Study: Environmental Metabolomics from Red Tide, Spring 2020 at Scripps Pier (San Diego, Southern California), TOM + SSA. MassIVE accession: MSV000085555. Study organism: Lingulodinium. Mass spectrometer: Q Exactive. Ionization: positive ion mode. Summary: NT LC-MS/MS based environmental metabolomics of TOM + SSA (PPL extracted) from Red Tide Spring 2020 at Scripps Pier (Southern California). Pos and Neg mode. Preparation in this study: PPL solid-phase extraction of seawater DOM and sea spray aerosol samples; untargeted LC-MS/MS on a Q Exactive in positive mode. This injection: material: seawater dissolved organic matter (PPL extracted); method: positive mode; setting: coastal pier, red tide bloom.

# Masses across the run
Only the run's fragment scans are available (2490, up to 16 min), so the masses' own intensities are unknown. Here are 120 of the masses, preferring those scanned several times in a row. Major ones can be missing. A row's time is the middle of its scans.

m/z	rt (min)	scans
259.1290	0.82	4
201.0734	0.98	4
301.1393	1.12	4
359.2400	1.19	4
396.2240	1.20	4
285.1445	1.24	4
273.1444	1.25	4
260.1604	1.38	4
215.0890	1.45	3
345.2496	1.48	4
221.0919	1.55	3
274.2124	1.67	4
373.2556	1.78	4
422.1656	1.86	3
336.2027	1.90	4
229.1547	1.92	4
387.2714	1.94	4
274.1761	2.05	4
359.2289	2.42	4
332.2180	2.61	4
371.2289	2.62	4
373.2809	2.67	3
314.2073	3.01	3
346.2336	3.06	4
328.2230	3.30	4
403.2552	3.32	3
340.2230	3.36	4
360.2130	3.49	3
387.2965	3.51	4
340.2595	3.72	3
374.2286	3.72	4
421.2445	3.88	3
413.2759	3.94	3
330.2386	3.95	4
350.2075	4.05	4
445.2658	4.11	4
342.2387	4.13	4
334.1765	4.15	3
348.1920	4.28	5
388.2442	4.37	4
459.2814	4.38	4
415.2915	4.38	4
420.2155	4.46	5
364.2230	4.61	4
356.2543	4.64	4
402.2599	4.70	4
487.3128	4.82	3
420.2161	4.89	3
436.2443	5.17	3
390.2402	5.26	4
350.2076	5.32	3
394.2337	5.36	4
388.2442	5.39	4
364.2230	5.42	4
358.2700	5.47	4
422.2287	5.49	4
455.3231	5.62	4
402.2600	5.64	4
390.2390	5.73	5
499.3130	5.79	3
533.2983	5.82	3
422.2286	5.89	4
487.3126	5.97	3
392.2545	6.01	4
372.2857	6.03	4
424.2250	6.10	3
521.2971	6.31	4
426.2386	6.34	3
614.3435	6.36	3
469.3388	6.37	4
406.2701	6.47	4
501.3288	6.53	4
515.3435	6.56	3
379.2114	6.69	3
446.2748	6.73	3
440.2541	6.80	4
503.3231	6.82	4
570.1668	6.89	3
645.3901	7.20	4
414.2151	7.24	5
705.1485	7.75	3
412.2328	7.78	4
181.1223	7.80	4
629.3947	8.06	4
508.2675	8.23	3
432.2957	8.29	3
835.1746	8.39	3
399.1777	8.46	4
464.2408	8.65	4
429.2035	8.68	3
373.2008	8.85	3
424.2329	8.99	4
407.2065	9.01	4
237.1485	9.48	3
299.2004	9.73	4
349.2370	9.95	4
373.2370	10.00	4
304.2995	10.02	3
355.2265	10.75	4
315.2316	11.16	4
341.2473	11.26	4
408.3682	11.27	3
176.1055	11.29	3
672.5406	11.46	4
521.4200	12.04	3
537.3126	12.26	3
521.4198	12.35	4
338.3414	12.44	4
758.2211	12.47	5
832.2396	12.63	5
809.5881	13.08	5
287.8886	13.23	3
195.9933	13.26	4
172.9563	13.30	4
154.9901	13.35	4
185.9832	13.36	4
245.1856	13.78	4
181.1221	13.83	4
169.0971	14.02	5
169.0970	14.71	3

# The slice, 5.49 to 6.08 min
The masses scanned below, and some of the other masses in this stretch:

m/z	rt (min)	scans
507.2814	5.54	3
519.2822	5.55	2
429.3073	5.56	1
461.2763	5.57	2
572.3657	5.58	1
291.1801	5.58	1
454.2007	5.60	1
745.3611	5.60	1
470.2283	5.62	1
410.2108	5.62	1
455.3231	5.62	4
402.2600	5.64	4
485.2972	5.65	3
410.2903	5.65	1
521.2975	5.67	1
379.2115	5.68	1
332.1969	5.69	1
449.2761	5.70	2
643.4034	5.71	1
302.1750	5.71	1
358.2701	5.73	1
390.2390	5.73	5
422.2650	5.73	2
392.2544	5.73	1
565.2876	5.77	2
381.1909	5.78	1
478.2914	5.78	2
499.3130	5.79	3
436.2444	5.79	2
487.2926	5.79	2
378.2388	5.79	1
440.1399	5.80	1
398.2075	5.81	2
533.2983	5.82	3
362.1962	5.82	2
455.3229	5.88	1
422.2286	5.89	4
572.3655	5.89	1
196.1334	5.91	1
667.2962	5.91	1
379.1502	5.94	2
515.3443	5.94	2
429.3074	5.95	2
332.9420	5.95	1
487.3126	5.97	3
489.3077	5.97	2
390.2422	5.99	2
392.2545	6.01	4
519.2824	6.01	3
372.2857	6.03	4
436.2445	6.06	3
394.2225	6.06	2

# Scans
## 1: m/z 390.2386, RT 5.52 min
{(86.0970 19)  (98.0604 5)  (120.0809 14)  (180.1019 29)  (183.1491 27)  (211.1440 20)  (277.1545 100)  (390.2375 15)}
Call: Ion C21H32N3O4+, likely [M+H]+ of C21H31N3O4; structure open. (p = 1.00).
Peak formulas, by exact mass:
- 86.0970 = C5H12N+
- 98.0604 = C5H8NO+
- 180.1019 = C10H14NO2+
- 183.1491 = C10H19N2O+
- 211.1440 = C11H19N2O2+
- 277.1545 = C15H21N2O3+
- 390.2375 = C21H32N3O4+ precursor
Candidates for C21H31N3O4 [M+H]+, with the chance of each:
- COC(=O)C(Cc1ccccc1)NC(=O)C1CCCN1C(=O)C(N)CC(C)C (in silico) (0.18)
- CCC(C)C(N)C(=O)N1CCCC1C(=O)NC(Cc1ccccc1)C(=O)OC (in silico) (0.03)
- something else (0.79)

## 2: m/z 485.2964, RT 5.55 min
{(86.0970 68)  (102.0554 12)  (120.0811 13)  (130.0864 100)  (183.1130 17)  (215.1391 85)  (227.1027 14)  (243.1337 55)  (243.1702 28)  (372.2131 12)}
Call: Ion C23H41N4O7+, likely [M+H]+ of C23H40N4O7; structure open. (p = 0.82).
Peak formulas, by exact mass:
- 86.0970 = C5H12N+
- 102.0554 = C4H8NO2+
- 130.0864 = C6H12NO2+
- 183.1130 = C9H15N2O2+
- 215.1391 = C10H19N2O3+
- 227.1027 = C10H15N2O4+
- 243.1337 = C11H19N2O4+
- 243.1702 = C12H23N2O3+
- 372.2131 = C17H30N3O6+

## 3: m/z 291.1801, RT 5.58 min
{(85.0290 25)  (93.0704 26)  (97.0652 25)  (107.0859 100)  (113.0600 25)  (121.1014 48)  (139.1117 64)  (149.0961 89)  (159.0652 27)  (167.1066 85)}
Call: Ion C14H27O6+, likely [M+H]+ of C14H26O6; structure open. (p = 0.88).
Peak formulas, by exact mass:
- 85.0290 = C4H5O2+
- 93.0704 = C7H9+
- 97.0652 = C6H9O+
- 107.0859 = C8H11+
- 113.0600 = C6H9O2+
- 121.1014 = C9H13+
- 139.1117 = C9H15O+
- 149.0961 = C10H13O+
- 159.0652 = C7H11O4+

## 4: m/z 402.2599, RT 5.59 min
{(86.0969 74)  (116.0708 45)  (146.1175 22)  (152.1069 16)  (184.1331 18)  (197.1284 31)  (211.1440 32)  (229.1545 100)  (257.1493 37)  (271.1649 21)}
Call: Ion C19H36N3O6+, likely [M+H]+ of C19H35N3O6; structure open. (p = 1.00).
Peak formulas, by exact mass:
- 86.0969 = C5H12N+
- 116.0708 = C5H10NO2+
- 146.1175 = C7H16NO2+
- 152.1069 = C9H14NO+
- 184.1331 = C10H18NO2+
- 197.1284 = C10H17N2O2+
- 211.1440 = C11H19N2O2+
- 229.1545 = C11H21N2O3+
- 257.1493 = C12H21N2O4+
- 271.1649 = C13H23N2O4+

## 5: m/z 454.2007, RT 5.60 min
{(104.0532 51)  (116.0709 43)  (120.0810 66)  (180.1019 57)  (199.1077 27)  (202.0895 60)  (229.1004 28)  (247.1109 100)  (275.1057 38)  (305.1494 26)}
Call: Ion C21H32N3O6S+, likely [M+H]+ of C21H31N3O6S; structure open. (p = 1.00).
Peak formulas, by exact mass:
- 104.0532 = C4H10NS+
- 116.0709 = C5H10NO2+
- 180.1019 = C10H14NO2+
- 199.1077 = C9H15N2O3+
- 202.0895 = C9H16NO2S+
- 229.1004 = C10H17N2O2S+
- 275.1057 = C11H19N2O4S+
- 305.1494 = C16H21N2O4+

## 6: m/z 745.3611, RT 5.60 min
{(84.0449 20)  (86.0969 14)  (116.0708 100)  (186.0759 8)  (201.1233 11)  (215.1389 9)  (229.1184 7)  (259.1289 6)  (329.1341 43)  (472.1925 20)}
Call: Low-mass fragments fit 116.0708 C5H10NO2+, 86.0969 C5H12N+, 84.0449 C4H6NO+.

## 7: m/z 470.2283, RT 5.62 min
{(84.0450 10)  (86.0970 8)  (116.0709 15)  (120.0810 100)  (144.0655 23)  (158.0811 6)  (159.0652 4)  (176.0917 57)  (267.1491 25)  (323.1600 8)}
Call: Ion C25H32N3O6+, likely [M+H]+ of C25H31N3O6; structure open. (p = 1.00).
Peak formulas, by exact mass:
- 84.0450 = C4H6NO+
- 86.0970 = C5H12N+
- 116.0709 = C5H10NO2+
- 144.0655 = C6H10NO3+
- 158.0811 = C7H12NO3+
- 159.0652 = C7H11O4+
- 176.0917 = C7H14NO4+
- 267.1491 = C17H19N2O+
- 323.1600 = C16H23N2O5+
Candidates for C25H31N3O6 [M+H]+, with the chance of each:
- COC(=O)CCC(NC(=O)C(Cc1ccccc1)NC(=O)C(N)Cc1ccccc1)C(=O)OC (in silico) (0.11)
- something else (0.89)

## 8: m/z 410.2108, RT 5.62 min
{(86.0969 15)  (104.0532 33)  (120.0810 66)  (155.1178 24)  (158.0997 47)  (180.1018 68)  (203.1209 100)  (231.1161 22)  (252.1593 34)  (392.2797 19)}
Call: Ion C20H32N3O4S+, likely [M+H]+ of C20H31N3O4S; structure open. (p = 0.98).
Peak formulas, by exact mass:
- 86.0969 = C5H12N+
- 104.0532 = C4H10NS+
- 155.1178 = C8H15N2O+
- 158.0997 = C8H16NS+
- 180.1018 = C10H14NO2+
- 203.1209 = C9H19N2OS+
- 231.1161 = C10H19N2O2S+
- 252.1593 = C14H22NO3+
Candidates for C20H31N3O4S [M+H]+, with the chance of each:
- COC(=O)C(Cc1ccccc1)NC(=O)C(NC(=O)C(N)CCSC)C(C)C (in silico) (0.16)
- something else (0.84)

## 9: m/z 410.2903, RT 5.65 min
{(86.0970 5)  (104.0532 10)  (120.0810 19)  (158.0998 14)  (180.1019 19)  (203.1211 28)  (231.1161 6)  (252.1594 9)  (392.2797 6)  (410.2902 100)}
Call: Precursor loses H2O to 392.2797. Low-mass fragments fit 86.0970 C5H12N+.

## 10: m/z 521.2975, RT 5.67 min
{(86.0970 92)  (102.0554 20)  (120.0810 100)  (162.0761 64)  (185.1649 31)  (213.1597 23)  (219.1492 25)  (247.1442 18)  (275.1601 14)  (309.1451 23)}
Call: Ion C26H41N4O7+, likely [M+H]+ of C26H40N4O7; structure open. This scan alone may not settle the call. (p = 0.86).
Peak formulas, by exact mass:
- 86.0970 = C5H12N+
- 102.0554 = C4H8NO2+
- 162.0761 = C6H12NO4+
- 185.1649 = C10H21N2O+
- 213.1597 = C11H21N2O2+
- 219.1492 = C13H19N2O+
- 247.1442 = C14H19N2O2+
- 275.1601 = C12H23N2O5+
- 309.1451 = C15H21N2O5+

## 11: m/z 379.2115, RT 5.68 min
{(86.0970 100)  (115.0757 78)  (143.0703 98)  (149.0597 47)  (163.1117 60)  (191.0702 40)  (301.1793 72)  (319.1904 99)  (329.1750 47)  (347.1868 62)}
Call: Precursor loses CH4O to 347.1868, C2H4O2 to 319.1904. Low-mass fragments fit 163.1117 C11H15O+, 143.0703 C7H11O3+, 115.0757 C6H11O2+, 86.0970 C5H12N+.

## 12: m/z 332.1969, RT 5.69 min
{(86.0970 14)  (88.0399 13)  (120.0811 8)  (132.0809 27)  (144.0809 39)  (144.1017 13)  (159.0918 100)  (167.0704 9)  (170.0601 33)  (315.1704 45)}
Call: [M+H]+ of C18H25N3O3; probably COC(=O)C(CC(C)C)NC(=O)C(N)Cc1c[nH]c2ccccc12 or a near isomer. (p = 0.73).
Peak formulas, by exact mass:
- 86.0970 = C5H12N+
- 88.0399 = C3H6NO2+
- 132.0809 = C9H10N+
- 144.0809 = C10H10N+
- 144.1017 = C7H14NO2+
- 159.0918 = C10H11N2+
- 167.0704 = C9H11O3+
- 170.0601 = C11H8NO+
- 315.1704 = C18H23N2O3+ (NH3 lost)

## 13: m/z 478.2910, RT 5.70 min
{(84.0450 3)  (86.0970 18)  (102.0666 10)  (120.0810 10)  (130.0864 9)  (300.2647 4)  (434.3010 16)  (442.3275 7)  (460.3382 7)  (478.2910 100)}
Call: Tentative composition C25H40N3O6+. This scan alone may not settle the call. (p = 0.71).
Peak formulas, by exact mass:
- 84.0450 = C4H6NO+
- 86.0970 = C5H12N+
- 102.0666 = C3H8N3O+
- 130.0864 = C6H12NO2+
- 300.2647 = C16H34N3O2+
- 434.3010 = C24H40N3O4+ (CO2 lost)
- 478.2910 = C25H40N3O6+ precursor

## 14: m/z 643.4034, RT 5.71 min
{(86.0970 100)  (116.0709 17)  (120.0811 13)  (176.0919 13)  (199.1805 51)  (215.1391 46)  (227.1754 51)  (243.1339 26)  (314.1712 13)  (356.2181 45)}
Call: Low-mass fragments fit 116.0709 C5H10NO2+, 86.0970 C5H12N+.

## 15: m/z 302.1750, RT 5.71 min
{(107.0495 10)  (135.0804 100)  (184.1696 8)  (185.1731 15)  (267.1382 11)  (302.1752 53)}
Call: Ion formula C18H24NO3+; adduct and structure open. (p = 1.00). Class: Benzene and substituted derivatives.
Peak formulas, by exact mass:
- 107.0495 = C7H7O+
- 135.0804 = C9H11O+
- 267.1382 = C18H19O2+ (H2O + NH3 lost)
- 302.1752 = C18H24NO3+ precursor

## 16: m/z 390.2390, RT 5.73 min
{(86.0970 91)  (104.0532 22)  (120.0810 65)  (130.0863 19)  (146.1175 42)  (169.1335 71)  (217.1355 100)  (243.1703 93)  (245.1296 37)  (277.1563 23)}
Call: Ion C21H32N3O4+, likely [M+H]+ of C21H31N3O4; structure open. This scan alone may not settle the call. (p = 0.87).
Peak formulas, by exact mass:
- 86.0970 = C5H12N+
- 130.0863 = C6H12NO2+
- 146.1175 = C7H16NO2+
- 169.1335 = C9H17N2O+
- 243.1703 = C12H23N2O3+
- 245.1296 = C14H17N2O2+

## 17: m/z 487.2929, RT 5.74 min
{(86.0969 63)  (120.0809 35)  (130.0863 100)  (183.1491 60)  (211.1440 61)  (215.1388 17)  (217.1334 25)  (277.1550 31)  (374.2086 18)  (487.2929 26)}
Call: Low-mass fragments fit 130.0863 C6H12NO2+, 86.0969 C5H12N+.

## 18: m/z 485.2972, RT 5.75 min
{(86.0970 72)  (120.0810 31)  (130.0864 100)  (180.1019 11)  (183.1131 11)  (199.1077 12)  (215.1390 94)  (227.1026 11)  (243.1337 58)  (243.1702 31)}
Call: Ion C23H41N4O7+, likely [M+H]+ of C23H40N4O7; structure open. (p = 0.81).
Peak formulas, by exact mass:
- 86.0970 = C5H12N+
- 130.0864 = C6H12NO2+
- 180.1019 = C10H14NO2+
- 183.1131 = C9H15N2O2+
- 199.1077 = C9H15N2O3+
- 215.1390 = C10H19N2O3+
- 227.1026 = C10H15N2O4+
- 243.1337 = C11H19N2O4+
- 243.1702 = C12H23N2O3+

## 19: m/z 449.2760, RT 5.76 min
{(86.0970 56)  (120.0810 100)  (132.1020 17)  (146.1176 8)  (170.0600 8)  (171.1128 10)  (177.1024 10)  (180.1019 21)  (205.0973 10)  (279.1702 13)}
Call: Ion C23H37N4O5+, likely [M+H]+ of C23H36N4O5; structure open. (p = 0.90).
Peak formulas, by exact mass:
- 86.0970 = C5H12N+
- 132.1020 = C6H14NO2+
- 146.1176 = C7H16NO2+
- 170.0600 = C11H8NO+
- 171.1128 = C8H15N2O2+
- 177.1024 = C10H13N2O+
- 180.1019 = C10H14NO2+
- 205.0973 = C11H13N2O2+
- 279.1702 = C15H23N2O3+

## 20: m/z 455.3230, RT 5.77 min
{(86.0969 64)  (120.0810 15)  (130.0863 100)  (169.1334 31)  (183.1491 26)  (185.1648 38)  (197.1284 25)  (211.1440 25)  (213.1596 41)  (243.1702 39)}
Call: Ion C23H43N4O5+, likely [M+H]+ of C23H42N4O5; structure open. (p = 0.83).
Peak formulas, by exact mass:
- 86.0969 = C5H12N+
- 130.0863 = C6H12NO2+
- 169.1334 = C9H17N2O+
- 183.1491 = C10H19N2O+
- 185.1648 = C10H21N2O+
- 197.1284 = C10H17N2O2+
- 211.1440 = C11H19N2O2+
- 213.1596 = C11H21N2O2+
- 243.1702 = C12H23N2O3+

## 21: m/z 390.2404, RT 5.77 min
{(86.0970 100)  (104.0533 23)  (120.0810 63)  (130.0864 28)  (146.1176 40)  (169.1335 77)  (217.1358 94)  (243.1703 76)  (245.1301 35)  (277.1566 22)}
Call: Tentative composition C18H36N3O4S+. This scan alone may not settle the call. (p = 0.66).
Peak formulas, by exact mass:
- 86.0970 = C5H12N+
- 104.0533 = C4H10NS+
- 130.0864 = C6H12NO2+
- 146.1176 = C7H16NO2+
- 169.1335 = C9H17N2O+
- 243.1703 = C12H23N2O3+

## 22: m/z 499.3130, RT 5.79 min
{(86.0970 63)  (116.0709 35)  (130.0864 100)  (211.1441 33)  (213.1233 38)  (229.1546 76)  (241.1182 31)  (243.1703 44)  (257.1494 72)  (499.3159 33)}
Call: Tentative composition C24H43N4O7+. (p = 0.65).
Peak formulas, by exact mass:
- 86.0970 = C5H12N+
- 116.0709 = C5H10NO2+
- 130.0864 = C6H12NO2+
- 211.1441 = C11H19N2O2+
- 213.1233 = C10H17N2O3+
- 229.1546 = C11H21N2O3+
- 241.1182 = C11H17N2O4+
- 243.1703 = C12H23N2O3+
- 257.1494 = C12H21N2O4+
- 499.3159 = C24H43N4O7+ precursor

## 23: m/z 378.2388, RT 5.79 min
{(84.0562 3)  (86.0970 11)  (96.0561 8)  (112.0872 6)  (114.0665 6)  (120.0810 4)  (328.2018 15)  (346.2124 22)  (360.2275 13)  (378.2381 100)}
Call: Tentative composition C20H32N3O4+. (p = 0.82).
Peak formulas, by exact mass:
- 84.0562 = C3H6N3+
- 86.0970 = C5H12N+
- 96.0561 = C4H6N3+
- 112.0872 = C5H10N3+
- 114.0665 = C4H8N3O+
- 328.2018 = C19H26N3O2+
- 346.2124 = C19H28N3O3+ (CH4O lost)
- 378.2381 = C20H32N3O4+ precursor

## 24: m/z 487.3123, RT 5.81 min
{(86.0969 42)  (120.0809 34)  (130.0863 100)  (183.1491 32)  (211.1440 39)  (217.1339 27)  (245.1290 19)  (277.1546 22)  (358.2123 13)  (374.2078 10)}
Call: Tentative composition C23H43N4O7+. (p = 0.58).
Peak formulas, by exact mass:
- 86.0969 = C5H12N+
- 130.0863 = C6H12NO2+
- 183.1491 = C10H19N2O+
- 211.1440 = C11H19N2O2+
- 217.1339 = C13H17N2O+
- 245.1290 = C14H17N2O2+
- 358.2123 = C20H28N3O3+
- 374.2078 = C20H28N3O4+

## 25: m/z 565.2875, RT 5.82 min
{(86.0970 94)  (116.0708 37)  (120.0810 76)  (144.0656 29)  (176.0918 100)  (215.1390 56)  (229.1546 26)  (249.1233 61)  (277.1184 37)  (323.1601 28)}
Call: Ion C27H41N4O9+, likely [M+H]+ of C27H40N4O9; structure open. (p = 0.79).
Peak formulas, by exact mass:
- 86.0970 = C5H12N+
- 116.0708 = C5H10NO2+
- 144.0656 = C6H10NO3+
- 176.0918 = C7H14NO4+
- 215.1390 = C10H19N2O3+
- 229.1546 = C11H21N2O3+
- 249.1233 = C13H17N2O3+
- 277.1184 = C14H17N2O4+
- 323.1601 = C16H23N2O5+

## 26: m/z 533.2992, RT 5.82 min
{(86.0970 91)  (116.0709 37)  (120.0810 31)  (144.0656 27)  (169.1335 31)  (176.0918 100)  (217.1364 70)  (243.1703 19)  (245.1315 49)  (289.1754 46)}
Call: Low-mass fragments fit 169.1335 C9H17N2O+, 144.0656 C6H10NO3+, 116.0709 C5H10NO2+, 86.0970 C5H12N+.

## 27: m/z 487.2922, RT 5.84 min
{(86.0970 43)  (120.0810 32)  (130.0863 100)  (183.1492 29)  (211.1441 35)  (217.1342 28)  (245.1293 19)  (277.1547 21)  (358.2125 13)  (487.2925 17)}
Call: Low-mass fragments fit 130.0863 C6H12NO2+, 86.0970 C5H12N+.

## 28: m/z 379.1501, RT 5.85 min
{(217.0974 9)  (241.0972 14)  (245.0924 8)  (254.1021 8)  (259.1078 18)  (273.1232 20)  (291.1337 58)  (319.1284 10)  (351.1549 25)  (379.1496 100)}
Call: Tentative composition C18H23N2O7+. (p = 0.59).
Peak formulas, by exact mass:
- 217.0974 = C12H13N2O2+
- 241.0972 = C14H13N2O2+
- 245.0924 = C13H13N2O3+
- 254.1021 = C12H16NO5+
- 259.1078 = C14H15N2O3+
- 273.1232 = C15H17N2O3+
- 291.1337 = C15H19N2O4+ (C3H4O3 lost)
- 351.1549 = C17H23N2O6+ (CO lost)
- 379.1496 = C18H23N2O7+ precursor

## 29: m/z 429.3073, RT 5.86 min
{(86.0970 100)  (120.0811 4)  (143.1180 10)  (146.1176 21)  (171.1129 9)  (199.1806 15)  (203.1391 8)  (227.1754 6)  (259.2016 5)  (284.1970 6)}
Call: Ion C21H41N4O5+, likely [M+H]+ of C21H40N4O5; structure open. (p = 0.85).
Peak formulas, by exact mass:
- 86.0970 = C5H12N+
- 143.1180 = C7H15N2O+
- 146.1176 = C7H16NO2+
- 171.1129 = C8H15N2O2+
- 199.1806 = C11H23N2O+
- 203.1391 = C9H19N2O3+
- 227.1754 = C12H23N2O2+
- 259.2016 = C13H27N2O3+
- 284.1970 = C14H26N3O3+

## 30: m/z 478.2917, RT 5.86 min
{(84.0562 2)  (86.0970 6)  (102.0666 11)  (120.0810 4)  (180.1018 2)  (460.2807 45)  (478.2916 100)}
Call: Tentative composition C25H40N3O6+. (p = 0.72).
Peak formulas, by exact mass:
- 84.0562 = C3H6N3+
- 86.0970 = C5H12N+
- 102.0666 = C3H8N3O+
- 180.1018 = C10H14NO2+
- 460.2807 = C25H38N3O5+ (H2O lost)
- 478.2916 = C25H40N3O6+ precursor

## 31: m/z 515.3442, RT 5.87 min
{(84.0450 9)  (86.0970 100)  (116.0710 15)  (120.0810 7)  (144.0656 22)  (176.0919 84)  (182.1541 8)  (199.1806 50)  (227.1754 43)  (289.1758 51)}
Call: Ion C25H47N4O7+, likely [M+H]+ of C25H46N4O7; structure open. (p = 0.82).
Peak formulas, by exact mass:
- 84.0450 = C4H6NO+
- 86.0970 = C5H12N+
- 116.0710 = C5H10NO2+
- 144.0656 = C6H10NO3+
- 176.0919 = C7H14NO4+
- 182.1541 = C11H20NO+
- 199.1806 = C11H23N2O+
- 227.1754 = C12H23N2O2+
- 289.1758 = C13H25N2O5+

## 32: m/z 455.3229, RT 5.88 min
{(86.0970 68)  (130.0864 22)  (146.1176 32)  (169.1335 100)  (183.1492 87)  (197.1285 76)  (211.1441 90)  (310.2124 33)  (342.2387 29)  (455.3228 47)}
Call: Ion C23H43N4O5+, likely [M+H]+ of C23H42N4O5; structure open. (p = 0.82).
Peak formulas, by exact mass:
- 86.0970 = C5H12N+
- 130.0864 = C6H12NO2+
- 146.1176 = C7H16NO2+
- 169.1335 = C9H17N2O+
- 183.1492 = C10H19N2O+
- 197.1285 = C10H17N2O2+
- 211.1441 = C11H19N2O2+
- 310.2124 = C16H28N3O3+
- 342.2387 = C17H32N3O4+
- 455.3228 = C23H43N4O5+ precursor

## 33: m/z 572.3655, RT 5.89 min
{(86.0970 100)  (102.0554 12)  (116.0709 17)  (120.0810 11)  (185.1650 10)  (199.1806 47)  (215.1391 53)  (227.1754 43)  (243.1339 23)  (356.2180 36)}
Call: [M+H]+ of C27H49N5O8; a weak lead is CCC(C)C(NC(=O)C(CC(C)C)NC(=O)C(NC(=O)C(N)CCC(=O)O)C(C)C)C(=O)NC(C(=O)O)C(C)C or something close to it. (p = 0.50).
Peak formulas, by exact mass:
- 86.0970 = C5H12N+
- 102.0554 = C4H8NO2+
- 116.0709 = C5H10NO2+
- 185.1650 = C10H21N2O+
- 199.1806 = C11H23N2O+
- 215.1391 = C10H19N2O3+
- 227.1754 = C12H23N2O2+
- 243.1339 = C11H19N2O4+
- 356.2180 = C17H30N3O5+

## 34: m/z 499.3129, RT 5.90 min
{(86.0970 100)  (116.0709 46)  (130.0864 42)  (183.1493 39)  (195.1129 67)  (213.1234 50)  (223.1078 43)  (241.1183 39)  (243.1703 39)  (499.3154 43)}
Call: Tentative composition C24H43N4O7+. (p = 0.65).
Peak formulas, by exact mass:
- 86.0970 = C5H12N+
- 116.0709 = C5H10NO2+
- 130.0864 = C6H12NO2+
- 183.1493 = C10H19N2O+
- 195.1129 = C10H15N2O2+
- 213.1234 = C10H17N2O3+
- 223.1078 = C11H15N2O3+
- 241.1183 = C11H17N2O4+
- 243.1703 = C12H23N2O3+
- 499.3154 = C24H43N4O7+ precursor

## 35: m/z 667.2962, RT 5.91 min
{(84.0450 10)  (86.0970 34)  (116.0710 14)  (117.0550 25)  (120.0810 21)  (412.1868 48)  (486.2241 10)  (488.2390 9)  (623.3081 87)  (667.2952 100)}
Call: Precursor loses CO2 to 623.3081. Low-mass fragments fit 117.0550 C5H9O3+, 116.0710 C5H10NO2+, 86.0970 C5H12N+, 84.0450 C4H6NO+.

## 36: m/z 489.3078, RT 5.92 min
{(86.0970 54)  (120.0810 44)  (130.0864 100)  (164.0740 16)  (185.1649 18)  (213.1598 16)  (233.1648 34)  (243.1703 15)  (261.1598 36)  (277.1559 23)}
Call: Ion C26H41N4O5+, likely [M+H]+ of C26H40N4O5; structure open. This scan alone may not settle the call. (p = 0.79).
Peak formulas, by exact mass:
- 86.0970 = C5H12N+
- 130.0864 = C6H12NO2+
- 185.1649 = C10H21N2O+
- 213.1598 = C11H21N2O2+
- 233.1648 = C14H21N2O+
- 243.1703 = C12H23N2O3+
- 261.1598 = C15H21N2O2+
- 277.1559 = C15H21N2O3+

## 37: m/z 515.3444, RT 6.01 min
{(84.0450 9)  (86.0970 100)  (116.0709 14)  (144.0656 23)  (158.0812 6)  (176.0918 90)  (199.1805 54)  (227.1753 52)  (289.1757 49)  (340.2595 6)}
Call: Ion C25H47N4O7+, likely [M+H]+ of C25H46N4O7; structure open. (p = 0.82).
Peak formulas, by exact mass:
- 84.0450 = C4H6NO+
- 86.0970 = C5H12N+
- 116.0709 = C5H10NO2+
- 144.0656 = C6H10NO3+
- 158.0812 = C7H12NO3+
- 176.0918 = C7H14NO4+
- 199.1805 = C11H23N2O+
- 227.1753 = C12H23N2O2+
- 289.1757 = C13H25N2O5+
- 340.2595 = C18H34N3O3+

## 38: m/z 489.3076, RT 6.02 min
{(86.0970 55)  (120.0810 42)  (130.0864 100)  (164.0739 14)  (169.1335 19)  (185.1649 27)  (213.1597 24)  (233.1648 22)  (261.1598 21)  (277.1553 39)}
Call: Ion C26H41N4O5+, likely [M+H]+ of C26H40N4O5; structure open. (p = 0.86). Class: Polypeptides. This scan alone may not settle the call.
Peak formulas, by exact mass:
- 86.0970 = C5H12N+
- 130.0864 = C6H12NO2+
- 169.1335 = C9H17N2O+
- 185.1649 = C10H21N2O+
- 213.1597 = C11H21N2O2+
- 233.1648 = C14H21N2O+
- 261.1598 = C15H21N2O2+
- 277.1553 = C15H21N2O3+

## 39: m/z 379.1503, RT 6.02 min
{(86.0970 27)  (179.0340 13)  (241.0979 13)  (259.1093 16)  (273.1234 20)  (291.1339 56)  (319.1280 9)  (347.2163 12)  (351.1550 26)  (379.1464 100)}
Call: Low-mass fragments fit 86.0970 C5H12N+. Ranked ion formulas (unconfirmed): C18H23N2O7+, score 0.14.

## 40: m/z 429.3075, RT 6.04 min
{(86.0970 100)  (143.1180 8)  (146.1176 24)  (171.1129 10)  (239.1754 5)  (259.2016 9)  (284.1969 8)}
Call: Ion C21H41N4O5+, likely [M+H]+ of C21H40N4O5; structure open. (p = 0.84).
Peak formulas, by exact mass:
- 86.0970 = C5H12N+
- 143.1180 = C7H15N2O+
- 146.1176 = C7H16NO2+
- 171.1129 = C8H15N2O2+
- 239.1754 = C13H23N2O2+
- 259.2016 = C13H27N2O3+
- 284.1969 = C14H26N3O3+

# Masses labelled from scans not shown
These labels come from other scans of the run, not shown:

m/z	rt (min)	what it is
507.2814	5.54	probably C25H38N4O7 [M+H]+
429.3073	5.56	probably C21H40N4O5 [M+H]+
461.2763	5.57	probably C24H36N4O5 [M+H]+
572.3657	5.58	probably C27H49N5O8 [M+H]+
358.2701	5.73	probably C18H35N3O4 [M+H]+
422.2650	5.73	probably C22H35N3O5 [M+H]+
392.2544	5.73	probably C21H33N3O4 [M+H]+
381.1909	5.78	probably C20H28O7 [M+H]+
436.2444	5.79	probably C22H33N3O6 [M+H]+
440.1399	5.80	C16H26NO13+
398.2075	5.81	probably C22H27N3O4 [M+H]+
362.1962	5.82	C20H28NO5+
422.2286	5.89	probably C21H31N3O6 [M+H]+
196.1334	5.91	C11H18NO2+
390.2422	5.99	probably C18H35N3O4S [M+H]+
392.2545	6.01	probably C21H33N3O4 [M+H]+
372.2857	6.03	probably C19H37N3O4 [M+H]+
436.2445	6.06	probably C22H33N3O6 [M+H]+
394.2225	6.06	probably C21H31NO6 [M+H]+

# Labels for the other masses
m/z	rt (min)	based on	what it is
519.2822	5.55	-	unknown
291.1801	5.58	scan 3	probably C14H26O6 [M+H]+
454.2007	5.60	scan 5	probably C21H31N3O6S [M+H]+
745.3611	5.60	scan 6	unknown
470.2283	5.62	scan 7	probably C25H31N3O6 [M+H]+
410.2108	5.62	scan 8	probably C20H31N3O4S [M+H]+
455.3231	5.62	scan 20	probably C23H42N4O5 [M+H]+
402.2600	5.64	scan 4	probably C19H35N3O6 [M+H]+
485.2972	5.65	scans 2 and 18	probably C23H40N4O7 [M+H]+
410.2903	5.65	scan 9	unknown
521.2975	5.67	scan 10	probably C26H40N4O7 [M+H]+
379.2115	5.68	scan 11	unknown
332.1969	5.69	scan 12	likely COC(=O)C(CC(C)C)NC(=O)C(N)Cc1c[nH]c2ccccc12 or an isomer, C18H25N3O3 [M+H]+
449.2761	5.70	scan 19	probably C23H36N4O5 [M+H]+
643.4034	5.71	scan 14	unknown
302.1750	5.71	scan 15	C18H24NO3+
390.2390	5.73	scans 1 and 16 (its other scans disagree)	probably C21H31N3O4 [M+H]+
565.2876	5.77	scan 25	probably C27H40N4O9 [M+H]+
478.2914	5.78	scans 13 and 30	tentatively C25H40N3O6+
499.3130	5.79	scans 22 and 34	tentatively C24H43N4O7+
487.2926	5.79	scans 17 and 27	unknown
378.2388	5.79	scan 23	tentatively C20H32N3O4+
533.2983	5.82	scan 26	unknown
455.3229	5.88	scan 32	probably C23H42N4O5 [M+H]+
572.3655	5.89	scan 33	tentatively CCC(C)C(NC(=O)C(CC(C)C)NC(=O)C(NC(=O)C(N)CCC(=O)O)C(C)C)C(=O)NC(C(=O)O)C(C)C or an isomer, C27H49N5O8 [M+H]+
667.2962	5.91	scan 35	unknown
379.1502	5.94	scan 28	tentatively C18H23N2O7+
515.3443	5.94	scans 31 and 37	probably C25H46N4O7 [M+H]+
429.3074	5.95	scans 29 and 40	probably C21H40N4O5 [M+H]+
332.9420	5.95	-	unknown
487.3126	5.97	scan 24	tentatively C23H43N4O7+
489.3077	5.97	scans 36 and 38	probably C26H40N4O5 [M+H]+
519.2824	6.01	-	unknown